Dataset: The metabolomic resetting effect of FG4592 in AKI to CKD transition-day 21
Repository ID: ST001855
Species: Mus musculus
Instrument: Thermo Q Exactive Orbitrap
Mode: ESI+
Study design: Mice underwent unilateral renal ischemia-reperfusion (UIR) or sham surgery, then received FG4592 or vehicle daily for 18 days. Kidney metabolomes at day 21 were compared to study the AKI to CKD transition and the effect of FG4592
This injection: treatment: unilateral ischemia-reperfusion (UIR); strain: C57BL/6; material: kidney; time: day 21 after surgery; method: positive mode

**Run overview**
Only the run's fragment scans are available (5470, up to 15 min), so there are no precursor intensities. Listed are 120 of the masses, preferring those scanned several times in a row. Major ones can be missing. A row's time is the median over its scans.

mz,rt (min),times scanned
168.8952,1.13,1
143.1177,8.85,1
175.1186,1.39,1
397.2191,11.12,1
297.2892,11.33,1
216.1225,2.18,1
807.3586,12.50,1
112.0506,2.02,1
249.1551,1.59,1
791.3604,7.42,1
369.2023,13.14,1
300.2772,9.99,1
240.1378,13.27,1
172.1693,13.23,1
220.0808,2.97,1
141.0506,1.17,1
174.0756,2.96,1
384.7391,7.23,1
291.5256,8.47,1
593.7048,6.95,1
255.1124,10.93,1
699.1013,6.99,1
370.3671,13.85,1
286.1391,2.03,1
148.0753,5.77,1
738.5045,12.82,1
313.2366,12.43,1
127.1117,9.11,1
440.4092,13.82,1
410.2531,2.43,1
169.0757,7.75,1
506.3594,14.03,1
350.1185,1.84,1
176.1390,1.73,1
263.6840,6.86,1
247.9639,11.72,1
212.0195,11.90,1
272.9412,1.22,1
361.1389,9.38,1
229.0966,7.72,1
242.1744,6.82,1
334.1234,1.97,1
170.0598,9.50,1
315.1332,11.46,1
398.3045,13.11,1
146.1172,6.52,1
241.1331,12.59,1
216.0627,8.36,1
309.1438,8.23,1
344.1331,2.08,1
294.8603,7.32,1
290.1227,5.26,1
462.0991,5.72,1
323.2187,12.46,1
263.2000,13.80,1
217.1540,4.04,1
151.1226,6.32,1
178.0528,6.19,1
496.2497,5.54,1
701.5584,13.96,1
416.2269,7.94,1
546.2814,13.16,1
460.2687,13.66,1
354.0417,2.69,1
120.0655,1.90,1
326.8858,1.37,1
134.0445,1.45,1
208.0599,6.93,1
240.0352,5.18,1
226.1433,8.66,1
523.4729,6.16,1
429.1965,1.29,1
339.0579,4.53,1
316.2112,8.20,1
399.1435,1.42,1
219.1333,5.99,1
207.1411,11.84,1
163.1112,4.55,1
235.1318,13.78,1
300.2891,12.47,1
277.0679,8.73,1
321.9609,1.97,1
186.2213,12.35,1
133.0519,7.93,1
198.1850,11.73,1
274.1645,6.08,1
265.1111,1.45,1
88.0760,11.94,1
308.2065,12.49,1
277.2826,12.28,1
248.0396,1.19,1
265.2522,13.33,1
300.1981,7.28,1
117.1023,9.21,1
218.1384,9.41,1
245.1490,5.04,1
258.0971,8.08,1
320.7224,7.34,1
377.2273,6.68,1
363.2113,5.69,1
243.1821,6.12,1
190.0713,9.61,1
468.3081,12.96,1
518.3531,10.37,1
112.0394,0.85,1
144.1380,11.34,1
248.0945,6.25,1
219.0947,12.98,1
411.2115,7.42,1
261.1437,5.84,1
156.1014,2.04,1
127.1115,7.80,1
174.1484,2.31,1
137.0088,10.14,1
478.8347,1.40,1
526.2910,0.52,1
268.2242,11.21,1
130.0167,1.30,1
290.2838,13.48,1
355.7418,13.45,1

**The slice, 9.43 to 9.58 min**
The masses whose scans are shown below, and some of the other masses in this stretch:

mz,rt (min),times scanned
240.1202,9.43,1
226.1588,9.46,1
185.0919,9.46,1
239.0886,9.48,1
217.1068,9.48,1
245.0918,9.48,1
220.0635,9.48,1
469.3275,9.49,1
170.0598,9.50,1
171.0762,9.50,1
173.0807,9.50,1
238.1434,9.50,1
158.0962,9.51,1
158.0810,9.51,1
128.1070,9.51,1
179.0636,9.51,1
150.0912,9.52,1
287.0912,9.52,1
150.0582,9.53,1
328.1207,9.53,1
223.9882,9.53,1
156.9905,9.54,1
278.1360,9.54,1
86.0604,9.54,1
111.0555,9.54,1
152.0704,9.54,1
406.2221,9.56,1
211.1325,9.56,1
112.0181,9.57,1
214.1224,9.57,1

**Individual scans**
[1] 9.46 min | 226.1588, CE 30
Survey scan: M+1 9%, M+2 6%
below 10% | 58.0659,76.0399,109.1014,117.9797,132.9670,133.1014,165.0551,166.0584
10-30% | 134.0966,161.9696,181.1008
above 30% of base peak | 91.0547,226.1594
Composition C16H20N+; not identified further.
Assigned peaks: 58.0659 C3H8N+ loss of C13H12; 91.0547 C7H7+ loss of C9H13N; 109.1014 C8H13+ loss of C8H7N; 133.1014 C10H13+ loss of C6H7N; 134.0966 C9H12N+ loss of C7H8; 181.1008 C14H13+ loss of C2H7N; 226.1594 C16H20N+ (precursor)

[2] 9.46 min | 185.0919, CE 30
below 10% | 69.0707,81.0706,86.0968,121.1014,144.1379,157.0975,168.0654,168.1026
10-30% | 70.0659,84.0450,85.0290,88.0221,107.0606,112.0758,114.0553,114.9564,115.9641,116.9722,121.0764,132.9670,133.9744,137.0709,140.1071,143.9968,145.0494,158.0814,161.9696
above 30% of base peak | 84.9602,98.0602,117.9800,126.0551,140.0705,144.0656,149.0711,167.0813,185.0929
Composition C8H13N2O3+; not identified further.
Assigned peaks: 69.0707 C5H9+ loss of C3H4N2O3; 70.0659 C4H8N+ loss of C4H5NO3; 81.0706 C6H9+ loss of C2H4N2O3; 84.0450 C4H6NO+ loss of C4H7NO2; 85.0290 C4H5O2+ loss of C4H8N2O; 86.0968 C5H12N+ loss of C3HNO3; 98.0602 C5H8NO+ loss of C3H5NO2; 107.0606 C6H7N2+ loss of C2H6O3; 112.0758 C6H10NO+ loss of C2H3NO2; 114.0553 C5H8NO2+ loss of C3H5NO; 121.0764 C7H9N2+ loss of CH2O2 + H2O; 126.0551 C6H8NO2+ loss of C2H5NO; 137.0709 C7H9N2O+ loss of CH4O2; 140.0705 C7H10NO2+ loss of CH3NO; 144.0656 C6H10NO3+ loss of C2H3N; 149.0711 C8H9N2O+ loss of 2 H2O; 157.0975 C7H13N2O2+ loss of CO; 158.0814 C7H12NO3+ loss of HCN; 167.0813 C8H11N2O2+ loss of H2O; 168.0654 C8H10NO3+ loss of NH3; 185.0929 C8H13N2O3+ (precursor)

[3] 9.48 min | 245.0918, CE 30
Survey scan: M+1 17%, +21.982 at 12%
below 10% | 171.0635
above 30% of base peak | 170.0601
Likely formula C13H12N2O3 ([M+H]+, ion C13H13N2O3+). Likely class: Carboxylic acids and derivatives.
Chance of each structure for C13H12N2O3 [M+H]+: 2-[3-(1H-indol-2-yl)prop-2-enoylamino]acetic acid, O=C(O)CNC(=O)C=Cc1cc2ccccc2[nH]1 0.29; Indolyl-3-acryloylglycine, O=C(O)CNC(=O)C=Cc1c[nH]c2ccccc12 0.22; other 0.49
Assigned peaks: 170.0601 C11H8NO+ loss of C2H5NO2

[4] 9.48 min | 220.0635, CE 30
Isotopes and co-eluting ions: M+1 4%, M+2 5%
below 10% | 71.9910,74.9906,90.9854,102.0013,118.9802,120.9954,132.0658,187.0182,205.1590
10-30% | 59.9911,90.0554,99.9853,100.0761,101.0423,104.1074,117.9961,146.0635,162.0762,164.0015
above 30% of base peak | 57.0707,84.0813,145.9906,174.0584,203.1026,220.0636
Likely formula C8H13NO4S ([M+H]+, ion C8H14NO4S+).
Assigned peaks: 57.0707 C4H9+ loss of C4H5NO4S; 59.9911 CH2NS+ loss of C7H12O4; 71.9910 C2H2NS+ loss of C6H12O4; 74.9906 C2H3OS+ loss of C6H11NO3; 84.0813 C5H10N+ loss of C3H4O4S; 90.0554 C3H8NO2+ loss of C5H6O2S; 90.9854 C2H3O2S+ loss of C6H11NO2; 99.9853 C3H2NOS+ loss of C5H12O3; 100.0761 C5H10NO+ loss of C3H4O3S; 101.0423 C5H9S+ loss of C3H5NO4; 102.0013 C3H4NOS+ loss of C5H10O3; 104.1074 C5H14NO+ loss of C3O3S; 117.9961 C3H4NO2S+ loss of C5H10O2; 118.9802 C3H3O3S+ loss of C5H11NO; 120.9954 C3H5O3S+ loss of C5H9NO; 132.0658 C5H10NO3+ loss of C3H4OS; 145.9906 C4H4NO3S+ loss of C4H10O; 146.0635 C6H12NOS+ loss of C2H2O3; 162.0762 C6H12NO4+ loss of C2H2S; 164.0015 C4H6NO4S+ loss of C4H8; 174.0584 C7H12NO2S+ loss of CH2O2; 220.0636 C8H14NO4S+ (precursor)

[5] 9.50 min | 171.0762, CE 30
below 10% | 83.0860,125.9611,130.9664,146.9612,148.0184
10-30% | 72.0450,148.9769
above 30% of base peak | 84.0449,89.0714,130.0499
Tentatively Aceglutamide, CC(=O)NC(CCC(N)=O)C(=O)O (C7H12N2O4, [M+H-H2O]+). The spectrum may be mixed.
Chance of each structure for C7H12N2O4 [M+H-H2O]+: Aceglutamide, CC(=O)NC(CCC(N)=O)C(=O)O 0.55; other 0.45
Assigned peaks: 72.0450 C3H6NO+ loss of C4H5NO2; 83.0860 C6H11+ loss of CN2O3; 84.0449 C4H6NO+ loss of C3H5NO2; 89.0714 C3H9N2O+ loss of C4H2O2; 130.0499 C5H8NO3+ loss of C2H3N

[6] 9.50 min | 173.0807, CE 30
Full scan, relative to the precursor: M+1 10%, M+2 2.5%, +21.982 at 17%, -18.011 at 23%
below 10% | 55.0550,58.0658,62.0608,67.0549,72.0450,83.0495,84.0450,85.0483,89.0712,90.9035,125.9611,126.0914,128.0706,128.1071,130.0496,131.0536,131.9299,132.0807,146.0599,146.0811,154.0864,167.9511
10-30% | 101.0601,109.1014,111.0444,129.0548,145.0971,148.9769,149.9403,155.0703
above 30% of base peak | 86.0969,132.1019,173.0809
Neutral losses: H2O to 155.0703. By mass alone: 155.0703 C8H11O3+, 130.0496 C5H8NO3+, 129.0548 C6H9O3+, 128.0706 C6H10NO2+, 111.0444 C6H7O2+, 101.0601 C5H9O2+, 83.0495 C5H7O+.

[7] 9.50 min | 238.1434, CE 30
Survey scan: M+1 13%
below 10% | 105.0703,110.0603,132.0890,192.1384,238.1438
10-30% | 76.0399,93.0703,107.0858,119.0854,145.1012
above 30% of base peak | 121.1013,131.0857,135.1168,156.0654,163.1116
Composition C13H20NO3+; not identified further. Likely class: Carboxylic acids and derivatives.
Assigned peaks: 76.0399 C2H6NO2+ loss of C11H14O; 93.0703 C7H9+ loss of C6H11NO3; 105.0703 C8H9+ loss of C5H11NO3; 107.0858 C8H11+ loss of C5H9NO3; 110.0603 C6H8NO+ loss of C7H12O2; 119.0854 C9H11+ loss of C4H9NO3; 121.1013 C9H13+ loss of C4H7NO3; 131.0857 C10H11+ loss of C3H9NO3; 135.1168 C10H15+ loss of C3H5NO3; 145.1012 C11H13+ loss of C2H7NO3; 156.0654 C7H10NO3+ loss of C6H10; 163.1116 C11H15O+ loss of C2H5NO2; 192.1384 C12H18NO+ loss of CH2O2; 238.1438 C13H20NO3+ (precursor)

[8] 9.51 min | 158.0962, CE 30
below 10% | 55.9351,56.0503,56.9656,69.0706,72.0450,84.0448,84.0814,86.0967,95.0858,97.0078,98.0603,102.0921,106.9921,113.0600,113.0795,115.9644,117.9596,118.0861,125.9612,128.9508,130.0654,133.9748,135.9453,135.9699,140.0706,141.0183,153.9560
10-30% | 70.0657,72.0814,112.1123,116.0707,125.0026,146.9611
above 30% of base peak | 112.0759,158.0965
By mass alone: 130.0654 C9H8N+, 95.0858 C7H11+, 84.0814 C5H10N+, 70.0657 C4H8N+, 69.0706 C5H9+. The spectrum may be mixed.

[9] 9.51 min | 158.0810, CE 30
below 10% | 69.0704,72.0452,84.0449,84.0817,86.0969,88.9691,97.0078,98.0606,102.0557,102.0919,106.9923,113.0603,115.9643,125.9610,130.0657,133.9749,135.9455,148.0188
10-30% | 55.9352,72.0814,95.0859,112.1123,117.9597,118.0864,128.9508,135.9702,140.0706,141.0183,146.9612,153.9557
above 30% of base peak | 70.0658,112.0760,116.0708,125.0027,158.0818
Composition C7H12NO3+; not identified further. Likely class: Carboxylic acids and derivatives.
Chance of each structure for C7H11NO3 [M+H]+: N-acetylproline, CC(=O)N1CCCC1C(=O)O 0.22; other 0.78
Assigned peaks: 69.0704 C5H9+ loss of C2H3NO3; 70.0658 C4H8N+ loss of C3H4O3; 72.0452 C3H6NO+ loss of C4H6O2; 72.0814 C4H10N+ loss of C3H2O3; 84.0449 C4H6NO+ loss of C3H6O2; 84.0817 C5H10N+ loss of C2H2O3; 86.0969 C5H12N+ loss of C2O3; 98.0606 C5H8NO+ loss of C2H4O2; 102.0557 C4H8NO2+ loss of C3H4O; 102.0919 C5H12NO+ loss of C2O2; 112.0760 C6H10NO+ loss of CH2O2; 113.0603 C6H9O2+ loss of CH3NO; 116.0708 C5H10NO2+ loss of C2H2O; 140.0706 C7H10NO2+ loss of H2O; 158.0818 C7H12NO3+ (precursor)

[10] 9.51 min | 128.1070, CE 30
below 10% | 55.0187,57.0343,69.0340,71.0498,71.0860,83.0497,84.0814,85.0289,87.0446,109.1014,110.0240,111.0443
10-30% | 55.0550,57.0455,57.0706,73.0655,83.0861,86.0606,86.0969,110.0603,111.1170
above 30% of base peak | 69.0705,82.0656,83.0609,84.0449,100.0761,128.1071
Likely formula C7H13NO ([M+H]+, ion C7H14NO+). The spectrum may be mixed.
Assigned peaks: 55.0187 C3H3O+ loss of C4H11N; 55.0550 C4H7+ loss of C3H7NO; 57.0343 C3H5O+ loss of C4H9N; 57.0706 C4H9+ loss of C3H5NO; 69.0340 C4H5O+ loss of C3H9N; 69.0705 C5H9+ loss of C2H5NO; 71.0498 C4H7O+ loss of C3H7N; 71.0860 C5H11+ loss of C2H3NO; 73.0655 C4H9O+ loss of C3H5N; 82.0656 C5H8N+ loss of C2H6O; 83.0497 C5H7O+ loss of C2H7N; 83.0861 C6H11+ loss of CH3NO; 84.0449 C4H6NO+ loss of C3H8; 84.0814 C5H10N+ loss of C2H4O; 86.0606 C4H8NO+ loss of C3H6; 86.0969 C5H12N+ loss of C2H2O; 100.0761 C5H10NO+ loss of C2H4; 128.1071 C7H14NO+ (precursor)

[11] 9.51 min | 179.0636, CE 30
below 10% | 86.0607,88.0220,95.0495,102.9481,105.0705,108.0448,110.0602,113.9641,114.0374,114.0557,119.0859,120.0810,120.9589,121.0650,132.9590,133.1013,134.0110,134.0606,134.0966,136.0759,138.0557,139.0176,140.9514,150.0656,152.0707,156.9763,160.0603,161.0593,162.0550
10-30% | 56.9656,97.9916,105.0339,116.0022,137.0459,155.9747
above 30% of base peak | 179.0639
By mass alone: 119.0859 C9H11+. The spectrum may be mixed.

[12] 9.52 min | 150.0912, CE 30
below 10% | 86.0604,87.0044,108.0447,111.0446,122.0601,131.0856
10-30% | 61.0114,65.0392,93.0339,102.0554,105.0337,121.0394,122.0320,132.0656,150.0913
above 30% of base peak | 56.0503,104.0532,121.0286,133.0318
Best ion formula, uncertain: C9H12NO+. This spectrum alone may not be enough to confirm it. The spectrum may be mixed.

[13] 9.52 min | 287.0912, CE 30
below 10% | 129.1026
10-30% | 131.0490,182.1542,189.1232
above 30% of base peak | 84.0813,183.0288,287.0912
By mass alone: 129.1026 C6H13N2O+, 84.0813 C5H10N+. The spectrum may be mixed.

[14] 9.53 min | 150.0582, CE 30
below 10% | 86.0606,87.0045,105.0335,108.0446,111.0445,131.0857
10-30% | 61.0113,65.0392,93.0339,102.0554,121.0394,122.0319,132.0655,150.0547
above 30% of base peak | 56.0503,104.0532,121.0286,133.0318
Neutral losses: NH3 to 133.0318, CH2O2 to 104.0532. By mass alone: 102.0554 C4H8NO2+. The spectrum may be mixed.

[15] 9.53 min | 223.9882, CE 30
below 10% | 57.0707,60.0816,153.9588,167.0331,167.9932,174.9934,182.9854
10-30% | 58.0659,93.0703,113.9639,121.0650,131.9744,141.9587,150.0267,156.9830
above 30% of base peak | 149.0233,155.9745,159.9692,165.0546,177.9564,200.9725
Likely inorganic or metal-containing ion. A better scan would help confirm this. The spectrum may be mixed.

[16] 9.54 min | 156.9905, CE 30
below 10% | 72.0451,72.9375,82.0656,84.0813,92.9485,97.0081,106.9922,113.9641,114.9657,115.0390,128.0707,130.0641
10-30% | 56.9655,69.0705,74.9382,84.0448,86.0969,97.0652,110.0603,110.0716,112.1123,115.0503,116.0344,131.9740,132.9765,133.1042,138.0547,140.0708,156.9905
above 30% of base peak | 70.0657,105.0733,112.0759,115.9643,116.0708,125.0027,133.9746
No confident match or formula.

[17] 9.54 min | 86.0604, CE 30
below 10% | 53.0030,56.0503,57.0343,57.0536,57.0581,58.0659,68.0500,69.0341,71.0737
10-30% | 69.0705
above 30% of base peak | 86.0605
Neutral losses: NH3 to 69.0341. By mass alone: 69.0341 C4H5O+, 68.0500 C4H6N+. The spectrum may be mixed.

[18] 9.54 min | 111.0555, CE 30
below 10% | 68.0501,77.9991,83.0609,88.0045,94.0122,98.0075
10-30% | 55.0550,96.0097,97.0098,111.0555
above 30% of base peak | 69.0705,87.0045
Best ion formula, uncertain: C5H7N2O+. This spectrum alone may not be enough to confirm it. Much of the strong signal is not assigned to this ion. The spectrum may be mixed.

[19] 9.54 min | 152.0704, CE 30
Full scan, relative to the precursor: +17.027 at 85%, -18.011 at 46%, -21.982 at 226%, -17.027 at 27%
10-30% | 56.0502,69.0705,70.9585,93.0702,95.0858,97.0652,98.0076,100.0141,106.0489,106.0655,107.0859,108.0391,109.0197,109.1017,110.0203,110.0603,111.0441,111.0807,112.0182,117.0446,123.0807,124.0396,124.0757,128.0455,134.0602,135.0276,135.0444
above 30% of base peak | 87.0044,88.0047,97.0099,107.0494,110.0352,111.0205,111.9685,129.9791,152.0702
Likely formula C8H9NO2 ([M+H]+, ion C8H10NO2+).

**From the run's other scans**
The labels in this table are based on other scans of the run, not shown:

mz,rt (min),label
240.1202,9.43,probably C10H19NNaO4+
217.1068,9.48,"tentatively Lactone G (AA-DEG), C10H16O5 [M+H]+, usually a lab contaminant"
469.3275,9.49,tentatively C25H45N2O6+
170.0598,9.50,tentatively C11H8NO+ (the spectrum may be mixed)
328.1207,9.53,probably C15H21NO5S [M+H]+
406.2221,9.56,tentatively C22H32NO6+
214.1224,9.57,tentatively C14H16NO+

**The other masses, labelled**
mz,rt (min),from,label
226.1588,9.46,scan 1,C16H20N+
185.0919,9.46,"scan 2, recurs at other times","C8H13N2O3+ (perhaps background, or a peak's tail)"
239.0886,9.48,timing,"probably [M+Na]+ of the molecule that gives 217.1068 (tentatively Lactone G (AA-DEG)), usually a lab contaminant"
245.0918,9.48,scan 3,probably C13H12N2O3 [M+H]+
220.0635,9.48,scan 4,probably C8H13NO4S [M+H]+
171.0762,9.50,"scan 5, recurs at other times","tentatively Aceglutamide, C7H12N2O4 [M+H-H2O]+ (the spectrum may be mixed) (perhaps background, or a peak's tail)"
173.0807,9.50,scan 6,unlabelled
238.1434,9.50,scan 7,C13H20NO3+
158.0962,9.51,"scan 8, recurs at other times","unlabelled (perhaps background, or a peak's tail)"
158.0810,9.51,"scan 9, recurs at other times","C7H12NO3+ (perhaps background, or a peak's tail)"
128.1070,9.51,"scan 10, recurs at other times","probably C7H13NO [M+H]+ (the spectrum may be mixed) (perhaps background, or a peak's tail)"
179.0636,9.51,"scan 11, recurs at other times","unlabelled (perhaps background, or a peak's tail)"
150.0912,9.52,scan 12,tentatively C9H12NO+ (the spectrum may be mixed)
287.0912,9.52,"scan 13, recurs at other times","unlabelled (perhaps background, or a peak's tail)"
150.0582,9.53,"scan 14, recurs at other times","unlabelled (perhaps background, or a peak's tail)"
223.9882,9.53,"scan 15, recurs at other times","probably an inorganic or metal-containing ion (perhaps background, or a peak's tail)"
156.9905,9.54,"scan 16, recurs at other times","unlabelled (perhaps background, or a peak's tail)"
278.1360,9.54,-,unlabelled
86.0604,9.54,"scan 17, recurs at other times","unlabelled (perhaps background, or a peak's tail)"
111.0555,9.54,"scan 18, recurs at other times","tentatively C5H7N2O+ (the spectrum may be mixed) (perhaps background, or a peak's tail)"
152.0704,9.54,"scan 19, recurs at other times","probably C8H9NO2 [M+H]+ (perhaps background, or a peak's tail)"
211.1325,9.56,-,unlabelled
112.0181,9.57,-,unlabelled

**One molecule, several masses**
- At 9.48 min, 2 masses probably come from one molecule, tentatively Lactone G (AA-DEG) (C10H16O5), usually a lab contaminant: 217.1068 [M+H]+ and 239.0886 [M+Na]+.